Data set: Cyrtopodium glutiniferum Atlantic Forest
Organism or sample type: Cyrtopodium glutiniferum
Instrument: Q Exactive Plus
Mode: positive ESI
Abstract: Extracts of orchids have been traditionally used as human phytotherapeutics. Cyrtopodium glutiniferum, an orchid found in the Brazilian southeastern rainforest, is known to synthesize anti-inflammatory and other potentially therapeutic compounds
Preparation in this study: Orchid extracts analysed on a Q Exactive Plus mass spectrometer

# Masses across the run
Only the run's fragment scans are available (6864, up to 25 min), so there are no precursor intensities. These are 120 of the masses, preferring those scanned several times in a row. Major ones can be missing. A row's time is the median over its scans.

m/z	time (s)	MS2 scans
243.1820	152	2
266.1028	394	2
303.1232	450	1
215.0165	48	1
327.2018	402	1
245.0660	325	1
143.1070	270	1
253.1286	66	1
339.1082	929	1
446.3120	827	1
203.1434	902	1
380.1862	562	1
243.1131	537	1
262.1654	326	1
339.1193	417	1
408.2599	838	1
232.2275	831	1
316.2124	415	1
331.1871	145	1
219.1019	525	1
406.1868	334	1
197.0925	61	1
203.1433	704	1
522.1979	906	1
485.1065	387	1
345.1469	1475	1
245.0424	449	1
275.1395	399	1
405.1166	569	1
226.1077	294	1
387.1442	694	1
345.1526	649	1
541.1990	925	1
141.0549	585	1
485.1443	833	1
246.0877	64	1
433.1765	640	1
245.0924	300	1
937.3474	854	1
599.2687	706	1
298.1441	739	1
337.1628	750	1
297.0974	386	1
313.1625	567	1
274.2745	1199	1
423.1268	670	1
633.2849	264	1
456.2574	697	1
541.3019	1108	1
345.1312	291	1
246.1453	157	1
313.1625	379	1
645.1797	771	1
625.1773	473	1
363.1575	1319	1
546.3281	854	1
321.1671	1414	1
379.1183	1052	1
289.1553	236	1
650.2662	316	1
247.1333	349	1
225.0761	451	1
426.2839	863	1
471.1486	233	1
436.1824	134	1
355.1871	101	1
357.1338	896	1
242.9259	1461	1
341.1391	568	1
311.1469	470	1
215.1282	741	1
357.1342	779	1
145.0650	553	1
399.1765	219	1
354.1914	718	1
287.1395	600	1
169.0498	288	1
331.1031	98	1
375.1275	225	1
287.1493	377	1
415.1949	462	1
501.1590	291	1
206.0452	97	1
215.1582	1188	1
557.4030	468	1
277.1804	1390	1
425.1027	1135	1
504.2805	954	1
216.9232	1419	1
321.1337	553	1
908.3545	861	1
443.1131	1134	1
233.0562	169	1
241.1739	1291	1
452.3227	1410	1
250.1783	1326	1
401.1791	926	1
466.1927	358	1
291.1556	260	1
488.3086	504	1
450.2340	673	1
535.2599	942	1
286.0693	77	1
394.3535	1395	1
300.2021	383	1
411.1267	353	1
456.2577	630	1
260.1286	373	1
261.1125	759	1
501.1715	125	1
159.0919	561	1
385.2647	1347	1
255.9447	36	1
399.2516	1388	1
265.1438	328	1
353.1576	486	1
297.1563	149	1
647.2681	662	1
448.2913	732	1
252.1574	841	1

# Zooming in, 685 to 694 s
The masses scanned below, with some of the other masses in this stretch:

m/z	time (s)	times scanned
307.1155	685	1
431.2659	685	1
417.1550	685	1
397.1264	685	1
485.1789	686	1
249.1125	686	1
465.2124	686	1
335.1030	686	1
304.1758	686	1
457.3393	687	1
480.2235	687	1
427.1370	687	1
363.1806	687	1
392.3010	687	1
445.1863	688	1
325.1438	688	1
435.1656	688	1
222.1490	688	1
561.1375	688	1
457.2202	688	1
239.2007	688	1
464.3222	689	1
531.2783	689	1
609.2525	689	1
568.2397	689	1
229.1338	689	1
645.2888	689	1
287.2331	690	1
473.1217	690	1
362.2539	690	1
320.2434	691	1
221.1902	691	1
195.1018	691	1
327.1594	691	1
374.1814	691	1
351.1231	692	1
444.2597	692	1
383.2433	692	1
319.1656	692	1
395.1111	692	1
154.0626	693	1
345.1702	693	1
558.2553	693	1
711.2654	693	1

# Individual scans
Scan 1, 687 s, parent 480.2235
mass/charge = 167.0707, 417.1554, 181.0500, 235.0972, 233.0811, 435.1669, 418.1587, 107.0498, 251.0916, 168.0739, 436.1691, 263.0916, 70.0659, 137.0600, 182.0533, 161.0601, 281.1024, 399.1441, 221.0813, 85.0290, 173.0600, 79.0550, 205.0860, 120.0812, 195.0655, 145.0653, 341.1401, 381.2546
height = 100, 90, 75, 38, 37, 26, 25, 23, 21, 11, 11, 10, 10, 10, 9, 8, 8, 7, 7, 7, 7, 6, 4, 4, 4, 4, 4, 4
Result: C24H34NO9+; most likely C24H30O9 as [M+NH4]+. No structure assigned.
Fragment ions: 79.0550 C6H7+ | 85.0290 C4H5O2+ | 107.0498 C7H7O+ | 137.0600 C8H9O2+ | 161.0601 C10H9O2+ | 167.0707 C9H11O3+ | 173.0600 C11H9O2+ | 181.0500 C9H9O4+ | 221.0813 C12H13O4+ | 233.0811 C13H13O4+ | 235.0972 C13H15O4+ | 281.1024 C14H17O6+ | 417.1554 C22H25O8+ | 435.1669 C22H27O9+

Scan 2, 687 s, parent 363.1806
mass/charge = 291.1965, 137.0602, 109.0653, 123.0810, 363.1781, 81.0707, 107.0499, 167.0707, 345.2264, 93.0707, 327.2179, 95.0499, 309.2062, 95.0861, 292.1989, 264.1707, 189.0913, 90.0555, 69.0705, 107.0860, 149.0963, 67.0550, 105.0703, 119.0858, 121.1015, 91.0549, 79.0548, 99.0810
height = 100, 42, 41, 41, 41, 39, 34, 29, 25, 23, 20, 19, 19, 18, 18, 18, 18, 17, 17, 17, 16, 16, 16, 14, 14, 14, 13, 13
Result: C20H27O6+; most likely C20H26O6 as [M+H]+. No structure assigned.
Fragment ions: 67.0550 C5H7+ | 69.0705 C5H9+ | 79.0548 C6H7+ | 81.0707 C6H9+ | 91.0549 C7H7+ | 93.0707 C7H9+ | 95.0499 C6H7O+ | 95.0861 C7H11+ | 99.0810 C6H11O+ | 105.0703 C8H9+ | 107.0499 C7H7O+ | 107.0860 C8H11+ | 109.0653 C7H9O+ | 119.0858 C9H11+ | 121.1015 C9H13+ | 123.0810 C8H11O+ | 137.0602 C8H9O2+ | 149.0963 C10H13O+ | 167.0707 C9H11O3+ | 189.0913 C12H13O2+ | 291.1965 C18H27O3+ | 363.1781 precursor

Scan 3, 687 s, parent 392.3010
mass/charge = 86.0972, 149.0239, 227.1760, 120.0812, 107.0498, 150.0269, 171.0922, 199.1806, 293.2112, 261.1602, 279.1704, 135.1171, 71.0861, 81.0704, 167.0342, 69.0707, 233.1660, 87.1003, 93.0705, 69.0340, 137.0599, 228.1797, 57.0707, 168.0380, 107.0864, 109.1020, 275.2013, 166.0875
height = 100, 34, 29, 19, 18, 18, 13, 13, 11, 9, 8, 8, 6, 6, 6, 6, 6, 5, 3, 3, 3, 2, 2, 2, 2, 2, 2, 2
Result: Small ions: 171.0922 C11H11N2+, 149.0239 C8H5O3+, 135.1171 C10H15+, 120.0812 C8H10N+, 107.0498 C7H7O+, 86.0972 C5H12N+, 81.0704 C6H9+, 71.0861 C5H11+, 69.0707 C5H9+. Often a marker: 149.0239 (phthalate), 120.0812 (phenylalanine immonium), 86.0972 (leucine or isoleucine immonium); isomers are possible. No formula scored well. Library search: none.

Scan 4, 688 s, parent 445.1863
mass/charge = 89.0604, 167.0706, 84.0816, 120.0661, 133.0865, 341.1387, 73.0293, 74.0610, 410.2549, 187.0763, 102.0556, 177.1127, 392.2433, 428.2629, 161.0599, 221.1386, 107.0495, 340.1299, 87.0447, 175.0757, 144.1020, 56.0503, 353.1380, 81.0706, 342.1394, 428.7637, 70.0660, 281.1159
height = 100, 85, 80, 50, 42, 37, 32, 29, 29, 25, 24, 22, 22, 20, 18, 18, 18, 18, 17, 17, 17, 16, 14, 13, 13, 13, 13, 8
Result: Small ions: 133.0865 C6H13O3+, 120.0661 C4H10NO3+, 107.0495 C7H7O+, 102.0556 C4H8NO2+, 89.0604 C4H9O2+, 87.0447 C4H7O2+, 84.0816 C5H10N+, 81.0706 C6H9+. Often a marker: 133.0865 (polyethylene glycol unit), 89.0604 (polyethylene glycol unit), 84.0816 (lysine or pipecolate immonium); isomers are possible. No formula scored well. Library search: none.

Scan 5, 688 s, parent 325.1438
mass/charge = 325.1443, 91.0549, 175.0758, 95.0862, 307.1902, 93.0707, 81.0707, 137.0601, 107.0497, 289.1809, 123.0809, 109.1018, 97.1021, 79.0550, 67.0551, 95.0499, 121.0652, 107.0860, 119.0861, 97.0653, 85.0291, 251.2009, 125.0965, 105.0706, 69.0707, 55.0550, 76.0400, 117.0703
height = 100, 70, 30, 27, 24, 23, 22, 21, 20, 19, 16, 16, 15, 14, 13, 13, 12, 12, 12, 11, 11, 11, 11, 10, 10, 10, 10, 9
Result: Tentative composition C20H21O4+.
Fragment ions: 55.0550 C4H7+ | 67.0551 C5H7+ | 69.0707 C5H9+ | 79.0550 C6H7+ | 81.0707 C6H9+ | 85.0291 C4H5O2+ | 91.0549 C7H7+ | 93.0707 C7H9+ | 95.0499 C6H7O+ | 95.0862 C7H11+ | 97.0653 C6H9O+ | 97.1021 C7H13+ | 105.0706 C8H9+ | 107.0497 C7H7O+ | 107.0860 C8H11+ | 109.1018 C8H13+ | 117.0703 C9H9+ | 119.0861 C9H11+ | 121.0652 C8H9O+ | 123.0809 C8H11O+ | 125.0965 C8H13O+ | 137.0601 C8H9O2+ | 175.0758 C11H11O2+ | 325.1443 precursor

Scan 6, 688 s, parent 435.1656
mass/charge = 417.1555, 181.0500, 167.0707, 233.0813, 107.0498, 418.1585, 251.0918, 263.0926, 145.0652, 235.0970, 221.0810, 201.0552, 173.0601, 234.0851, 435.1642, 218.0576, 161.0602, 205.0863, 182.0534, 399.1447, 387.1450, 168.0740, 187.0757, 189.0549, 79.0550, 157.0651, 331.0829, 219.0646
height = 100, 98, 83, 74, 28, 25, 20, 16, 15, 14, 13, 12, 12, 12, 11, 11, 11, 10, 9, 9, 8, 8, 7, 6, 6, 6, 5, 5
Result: Tentatively Ciwujiatone, COc1cc(C(=O)C2COC(c3cc(OC)c(O)c(OC)c3)C2CO)cc(OC)c1O or a related isomer (C22H26O9, [M+H]+). Class: Furanoid lignans.
Fragment ions: 79.0550 C6H7+ | 107.0498 C7H7O+ | 145.0652 C10H9O+ | 157.0651 C11H9O+ | 161.0602 C10H9O2+ | 167.0707 C9H11O3+ | 173.0601 C11H9O2+ | 181.0500 C9H9O4+ | 187.0757 C12H11O2+ | 189.0549 C11H9O3+ | 201.0552 C12H9O3+ | 205.0863 C12H13O3+ | 218.0576 C12H10O4+• | 233.0813 C13H13O4+ | 235.0970 C13H15O4+ | 251.0918 C13H15O5+ | 263.0926 C14H15O5+ | 331.0829 C17H15O7+ | 387.1450 C21H23O7+ | 417.1555 C22H25O8+ | 435.1642 precursor
Structure candidates for C22H26O9 [M+H]+, most likely first: Ciwujiatone, COc1cc(C(=O)C2COC(c3cc(OC)c(O)c(OC)c3)C2CO)cc(OC)c1O, p=0.44 | COc1cc(C2OCC3C2COC3(O)c2cc(OC)c(O)c(OC)c2)cc(OC)c1O (in silico), p=0.03 | something else, p=0.53

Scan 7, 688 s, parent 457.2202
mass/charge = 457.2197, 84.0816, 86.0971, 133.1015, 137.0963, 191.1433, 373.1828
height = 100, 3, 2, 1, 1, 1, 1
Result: Small ions: 137.0963 C9H13O+, 133.1015 C10H13+, 86.0971 C5H12N+, 84.0816 C5H10N+. Often a marker: 86.0971 (leucine or isoleucine immonium), 84.0816 (lysine or pipecolate immonium); isomers are possible. No formula scored well. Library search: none.

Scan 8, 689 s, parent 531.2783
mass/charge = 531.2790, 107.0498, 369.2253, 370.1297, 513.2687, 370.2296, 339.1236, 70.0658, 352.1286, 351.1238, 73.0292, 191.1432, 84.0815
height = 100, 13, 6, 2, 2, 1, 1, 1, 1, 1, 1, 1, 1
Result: Losses from the precursor: H2O to 513.2687, C6H10O5 to 369.2253. Small ions: 107.0498 C7H7O+, 73.0292 C3H5O2+, 70.0658 C4H8N+. No formula scored well. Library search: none.

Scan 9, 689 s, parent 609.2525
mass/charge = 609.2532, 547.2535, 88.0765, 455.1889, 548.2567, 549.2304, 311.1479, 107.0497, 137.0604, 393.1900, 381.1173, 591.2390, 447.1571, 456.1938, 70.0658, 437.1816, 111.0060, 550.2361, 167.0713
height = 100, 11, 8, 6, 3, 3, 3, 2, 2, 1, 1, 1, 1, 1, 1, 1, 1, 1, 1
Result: Small ions: 137.0604 C8H9O2+, 107.0497 C7H7O+, 88.0765 C4H10NO+, 70.0658 C4H8N+. No formula scored well. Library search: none.

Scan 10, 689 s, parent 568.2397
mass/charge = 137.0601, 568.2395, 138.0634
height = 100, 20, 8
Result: Tentative composition C27H38NO12+.
Fragment ions: 137.0601 C8H9O2+ | 568.2395 precursor

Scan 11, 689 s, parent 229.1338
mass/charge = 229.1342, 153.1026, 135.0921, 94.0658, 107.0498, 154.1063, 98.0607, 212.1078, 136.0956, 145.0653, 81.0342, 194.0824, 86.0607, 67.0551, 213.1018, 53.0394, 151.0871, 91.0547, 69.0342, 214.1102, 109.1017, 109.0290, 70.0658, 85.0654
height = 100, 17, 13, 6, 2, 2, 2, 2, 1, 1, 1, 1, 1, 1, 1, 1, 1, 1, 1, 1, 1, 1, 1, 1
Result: Tentatively Bacillipyrazine A, Cc1nc(C)c(Cc2ccc(O)cc2)nc1C (C14H16N2O, [M+H]+).
Fragment ions: 53.0394 C4H5+ | 67.0551 C5H7+ | 81.0342 C5H5O+ | 86.0607 C4H8NO+ | 94.0658 C6H8N+ | 98.0607 C5H8NO+ | 107.0498 C7H7O+ | 135.0921 C8H11N2+ | 145.0653 C10H9O+ | 151.0871 C8H11N2O+ | 153.1026 C8H13N2O+ | 212.1078 C14H14NO+ | 229.1342 precursor
Structure candidates for C14H16N2O [M+H]+, most likely first: Bacillipyrazine A, Cc1nc(C)c(Cc2ccc(O)cc2)nc1C, p=0.67 | something else, p=0.33

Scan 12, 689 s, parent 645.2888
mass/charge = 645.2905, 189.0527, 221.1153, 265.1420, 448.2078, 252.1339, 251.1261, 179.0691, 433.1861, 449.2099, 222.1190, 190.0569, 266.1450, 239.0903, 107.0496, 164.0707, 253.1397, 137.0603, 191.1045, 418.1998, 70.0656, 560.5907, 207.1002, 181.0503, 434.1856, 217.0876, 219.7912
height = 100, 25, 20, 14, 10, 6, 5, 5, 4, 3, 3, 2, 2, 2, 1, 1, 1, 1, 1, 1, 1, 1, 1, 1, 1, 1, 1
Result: C32H46NaO12+; most likely C32H46O12 as [M+Na]+. No structure assigned.
Fragment ions: 107.0496 C7H7O+ | 179.0691 C8H12NaO3+ | 189.0527 C9H10NaO3+ | 221.1153 C11H18NaO3+ | 239.0903 C10H16NaO5+ | 251.1261 C12H20NaO4+ | 265.1420 C13H22NaO4+ | 433.1861 C21H30NaO8+ | 448.2078 C22H33NaO8+• | 645.2905 precursor

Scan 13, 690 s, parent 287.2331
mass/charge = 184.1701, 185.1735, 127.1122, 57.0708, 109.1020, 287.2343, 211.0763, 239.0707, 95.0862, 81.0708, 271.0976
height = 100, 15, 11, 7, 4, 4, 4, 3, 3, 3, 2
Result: Likely carboxymethyl-dimethyl-[3-(octanoylamino)propyl]azanium, CCCCCCCC(=O)NCCC[N+](C)(C)CC(=O)[O-] (C15H30N2O3, [M+H]+).
Fragment ions: 57.0708 C4H9+ | 109.1020 C8H13+ | 127.1122 C8H15O+ | 184.1701 C11H22NO+ | 287.2343 precursor
Structure candidates for C15H30N2O3 [M+H]+, most likely first: carboxymethyl-dimethyl-[3-(octanoylamino)propyl]azanium, CCCCCCCC(=O)NCCC[N+](C)(C)CC(=O)[O-], p=0.80 | something else, p=0.20

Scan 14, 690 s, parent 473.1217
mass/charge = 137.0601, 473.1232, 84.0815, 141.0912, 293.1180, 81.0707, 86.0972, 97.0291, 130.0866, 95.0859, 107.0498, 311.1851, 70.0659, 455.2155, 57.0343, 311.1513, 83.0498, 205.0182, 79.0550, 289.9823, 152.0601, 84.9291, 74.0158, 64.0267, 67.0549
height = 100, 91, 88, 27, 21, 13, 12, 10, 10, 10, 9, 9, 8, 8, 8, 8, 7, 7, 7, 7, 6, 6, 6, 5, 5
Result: Comes out with scan 6, and the two masses fit one molecule, C22H26O9, as [M+H]+ there and [M+K]+ here. From this scan alone: Small ions: 130.0866 C6H12NO2+, 107.0498 C7H7O+, 97.0291 C5H5O2+, 95.0859 C7H11+, 86.0972 C5H12N+, 84.0815 C5H10N+, 83.0498 C5H7O+, 81.0707 C6H9+, 79.0550 C6H7+, 70.0659 C4H8N+, 67.0549 C5H7+, 57.0343 C3H5O+. Often a marker: 84.0815 (lysine or pipecolate immonium); isomers are possible. No formula scored well. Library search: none.

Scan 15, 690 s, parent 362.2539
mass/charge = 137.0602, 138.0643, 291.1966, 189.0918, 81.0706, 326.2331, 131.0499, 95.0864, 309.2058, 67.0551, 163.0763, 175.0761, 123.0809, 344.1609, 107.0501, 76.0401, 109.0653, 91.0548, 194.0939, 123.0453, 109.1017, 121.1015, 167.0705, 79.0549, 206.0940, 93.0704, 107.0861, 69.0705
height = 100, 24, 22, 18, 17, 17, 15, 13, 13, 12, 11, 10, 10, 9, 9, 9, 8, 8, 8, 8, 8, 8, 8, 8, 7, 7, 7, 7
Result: Tentative composition C18H36NO6+.
Fragment ions: 67.0551 C5H7+ | 69.0705 C5H9+ | 79.0549 C6H7+ | 81.0706 C6H9+ | 91.0548 C7H7+ | 93.0704 C7H9+ | 95.0864 C7H11+ | 107.0501 C7H7O+ | 107.0861 C8H11+ | 109.0653 C7H9O+ | 109.1017 C8H13+ | 121.1015 C9H13+ | 123.0453 C7H7O2+ | 123.0809 C8H11O+ | 131.0499 C9H7O+ | 137.0602 C8H9O2+ | 163.0763 C10H11O2+ | 167.0705 C9H11O3+ | 175.0761 C11H11O2+ | 189.0918 C12H13O2+ | 291.1966 C18H27O3+

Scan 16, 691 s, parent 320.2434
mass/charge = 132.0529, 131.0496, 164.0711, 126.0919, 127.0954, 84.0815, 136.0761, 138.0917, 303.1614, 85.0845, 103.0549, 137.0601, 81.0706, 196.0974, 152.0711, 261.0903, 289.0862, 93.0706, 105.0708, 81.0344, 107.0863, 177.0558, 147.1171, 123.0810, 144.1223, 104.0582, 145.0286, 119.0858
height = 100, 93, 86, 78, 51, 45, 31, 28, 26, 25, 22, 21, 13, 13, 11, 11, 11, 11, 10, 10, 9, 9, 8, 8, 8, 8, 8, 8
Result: Tentative composition C16H34NO5+. Another ion of the same compound would help confirm this.
Fragment ions: 81.0344 C5H5O+ | 81.0706 C6H9+ | 84.0815 C5H10N+ | 93.0706 C7H9+ | 103.0549 C8H7+ | 105.0708 C8H9+ | 107.0863 C8H11+ | 119.0858 C9H11+ | 123.0810 C8H11O+ | 126.0919 C7H12NO+ | 131.0496 C9H7O+ | 136.0761 C8H10NO+ | 137.0601 C8H9O2+ | 138.0917 C8H12NO+ | 147.1171 C11H15+ | 152.0711 C8H10NO2+

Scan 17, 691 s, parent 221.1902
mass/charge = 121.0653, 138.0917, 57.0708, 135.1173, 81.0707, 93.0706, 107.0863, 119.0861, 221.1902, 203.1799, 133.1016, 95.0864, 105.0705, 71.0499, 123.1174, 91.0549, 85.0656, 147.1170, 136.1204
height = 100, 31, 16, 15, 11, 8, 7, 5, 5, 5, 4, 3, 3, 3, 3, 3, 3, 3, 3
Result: C15H25O+; most likely C15H24O as [M+H]+. No structure assigned.
Fragment ions: 57.0708 C4H9+ | 81.0707 C6H9+ | 93.0706 C7H9+ | 107.0863 C8H11+ | 119.0861 C9H11+ | 121.0653 C8H9O+ | 135.1173 C10H15+ | 203.1799 C15H23+ | 221.1902 precursor

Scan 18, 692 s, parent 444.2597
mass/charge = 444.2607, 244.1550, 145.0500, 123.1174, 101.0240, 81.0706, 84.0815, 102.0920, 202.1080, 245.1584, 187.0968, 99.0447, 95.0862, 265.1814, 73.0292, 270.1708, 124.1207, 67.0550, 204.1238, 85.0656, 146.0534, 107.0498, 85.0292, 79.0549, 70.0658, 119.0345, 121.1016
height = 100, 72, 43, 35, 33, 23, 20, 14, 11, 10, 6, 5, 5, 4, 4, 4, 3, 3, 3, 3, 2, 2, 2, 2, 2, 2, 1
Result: Small ions: 145.0500 C6H9O4+, 123.1174 C9H15+, 102.0920 C5H12NO+, 101.0240 C4H5O3+, 99.0447 C5H7O2+, 95.0862 C7H11+, 84.0815 C5H10N+, 81.0706 C6H9+. Often a marker: 84.0815 (lysine or pipecolate immonium); isomers are possible. No formula scored well. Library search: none.

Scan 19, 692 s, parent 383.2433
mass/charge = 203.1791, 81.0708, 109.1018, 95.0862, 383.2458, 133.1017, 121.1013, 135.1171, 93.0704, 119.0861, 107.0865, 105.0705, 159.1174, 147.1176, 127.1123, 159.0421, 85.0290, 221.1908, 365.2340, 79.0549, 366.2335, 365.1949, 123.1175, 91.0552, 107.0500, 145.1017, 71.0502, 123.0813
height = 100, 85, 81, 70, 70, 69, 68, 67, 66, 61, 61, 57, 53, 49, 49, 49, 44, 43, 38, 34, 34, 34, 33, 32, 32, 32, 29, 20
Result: Tentative composition C21H35O6+.
Fragment ions: 71.0502 C4H7O+ | 79.0549 C6H7+ | 81.0708 C6H9+ | 85.0290 C4H5O2+ | 91.0552 C7H7+ | 93.0704 C7H9+ | 95.0862 C7H11+ | 105.0705 C8H9+ | 107.0500 C7H7O+ | 107.0865 C8H11+ | 109.1018 C8H13+ | 119.0861 C9H11+ | 121.1013 C9H13+ | 123.0813 C8H11O+ | 123.1175 C9H15+ | 127.1123 C8H15O+ | 133.1017 C10H13+ | 135.1171 C10H15+ | 145.1017 C11H13+ | 147.1176 C11H15+ | 159.1174 C12H15+ | 221.1908 C15H25O+ | 365.2340 C21H33O5+ | 383.2458 precursor

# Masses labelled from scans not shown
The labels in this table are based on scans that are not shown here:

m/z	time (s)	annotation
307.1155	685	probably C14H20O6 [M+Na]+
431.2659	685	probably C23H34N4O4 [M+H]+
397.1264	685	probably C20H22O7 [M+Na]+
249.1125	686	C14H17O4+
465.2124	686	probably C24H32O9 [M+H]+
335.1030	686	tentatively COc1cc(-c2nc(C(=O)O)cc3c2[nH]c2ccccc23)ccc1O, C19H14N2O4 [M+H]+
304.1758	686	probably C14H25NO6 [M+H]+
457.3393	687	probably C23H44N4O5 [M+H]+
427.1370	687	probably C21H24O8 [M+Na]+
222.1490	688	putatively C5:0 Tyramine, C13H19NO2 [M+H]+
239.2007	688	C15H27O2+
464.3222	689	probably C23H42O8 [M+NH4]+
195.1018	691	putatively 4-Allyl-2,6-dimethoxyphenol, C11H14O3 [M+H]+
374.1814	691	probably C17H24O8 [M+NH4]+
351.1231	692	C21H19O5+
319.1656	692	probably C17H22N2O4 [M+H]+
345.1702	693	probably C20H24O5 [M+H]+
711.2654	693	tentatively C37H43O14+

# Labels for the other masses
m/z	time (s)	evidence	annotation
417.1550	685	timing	probably [M+H-H2O]+ of the molecule that gives 435.1656 (tentatively Ciwujiatone or an isomer)
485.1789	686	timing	probably [M+Na]+ of the molecule that gives 480.2235 (C24H30O9)
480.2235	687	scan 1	probably C24H30O9 [M+NH4]+
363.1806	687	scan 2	probably C20H26O6 [M+H]+
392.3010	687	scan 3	no label
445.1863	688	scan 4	no label
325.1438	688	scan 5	tentatively C20H21O4+
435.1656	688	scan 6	tentatively Ciwujiatone or an isomer, C22H26O9 [M+H]+
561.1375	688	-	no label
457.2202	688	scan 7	no label
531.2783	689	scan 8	no label
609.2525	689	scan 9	no label
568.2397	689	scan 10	tentatively C27H38NO12+
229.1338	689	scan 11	tentatively Bacillipyrazine A, C14H16N2O [M+H]+
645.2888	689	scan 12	probably C32H46O12 [M+Na]+
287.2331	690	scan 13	likely carboxymethyl-dimethyl-[3-(octanoylamino)propyl]azanium, C15H30N2O3 [M+H]+, usually a lab contaminant
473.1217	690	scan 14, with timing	probably [M+K]+ of the molecule that gives 435.1656 (tentatively Ciwujiatone or an isomer)
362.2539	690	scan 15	tentatively C18H36NO6+
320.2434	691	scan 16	tentatively C16H34NO5+
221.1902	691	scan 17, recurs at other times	probably C15H24O [M+H]+ (perhaps background, or a peak's tail)
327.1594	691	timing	probably [M+H-H2O]+ of the molecule that gives 345.1702 (C20H24O5)
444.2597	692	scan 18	no label
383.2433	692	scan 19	tentatively C21H35O6+
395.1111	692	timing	probably [M+K]+ of the molecule that gives 374.1814 (C17H24O8)
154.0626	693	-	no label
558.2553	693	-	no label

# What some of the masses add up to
- At 687 s, 2 masses probably come from one molecule, C24H30O9: 480.2235 [M+NH4]+ and 485.1789 [M+Na]+.
- At 688 s, 3 masses probably come from one molecule, tentatively Ciwujiatone or an isomer (C22H26O9): 435.1656 [M+H]+, 473.1217 [M+K]+ and 417.1550 [M+H-H2O]+.
- At 691 s, 2 masses probably come from one molecule, C17H24O8: 374.1814 [M+NH4]+ and 395.1111 [M+K]+.
- At 693 s, 2 masses probably come from one molecule, C20H24O5: 345.1702 [M+H]+ and 327.1594 [M+H-H2O]+.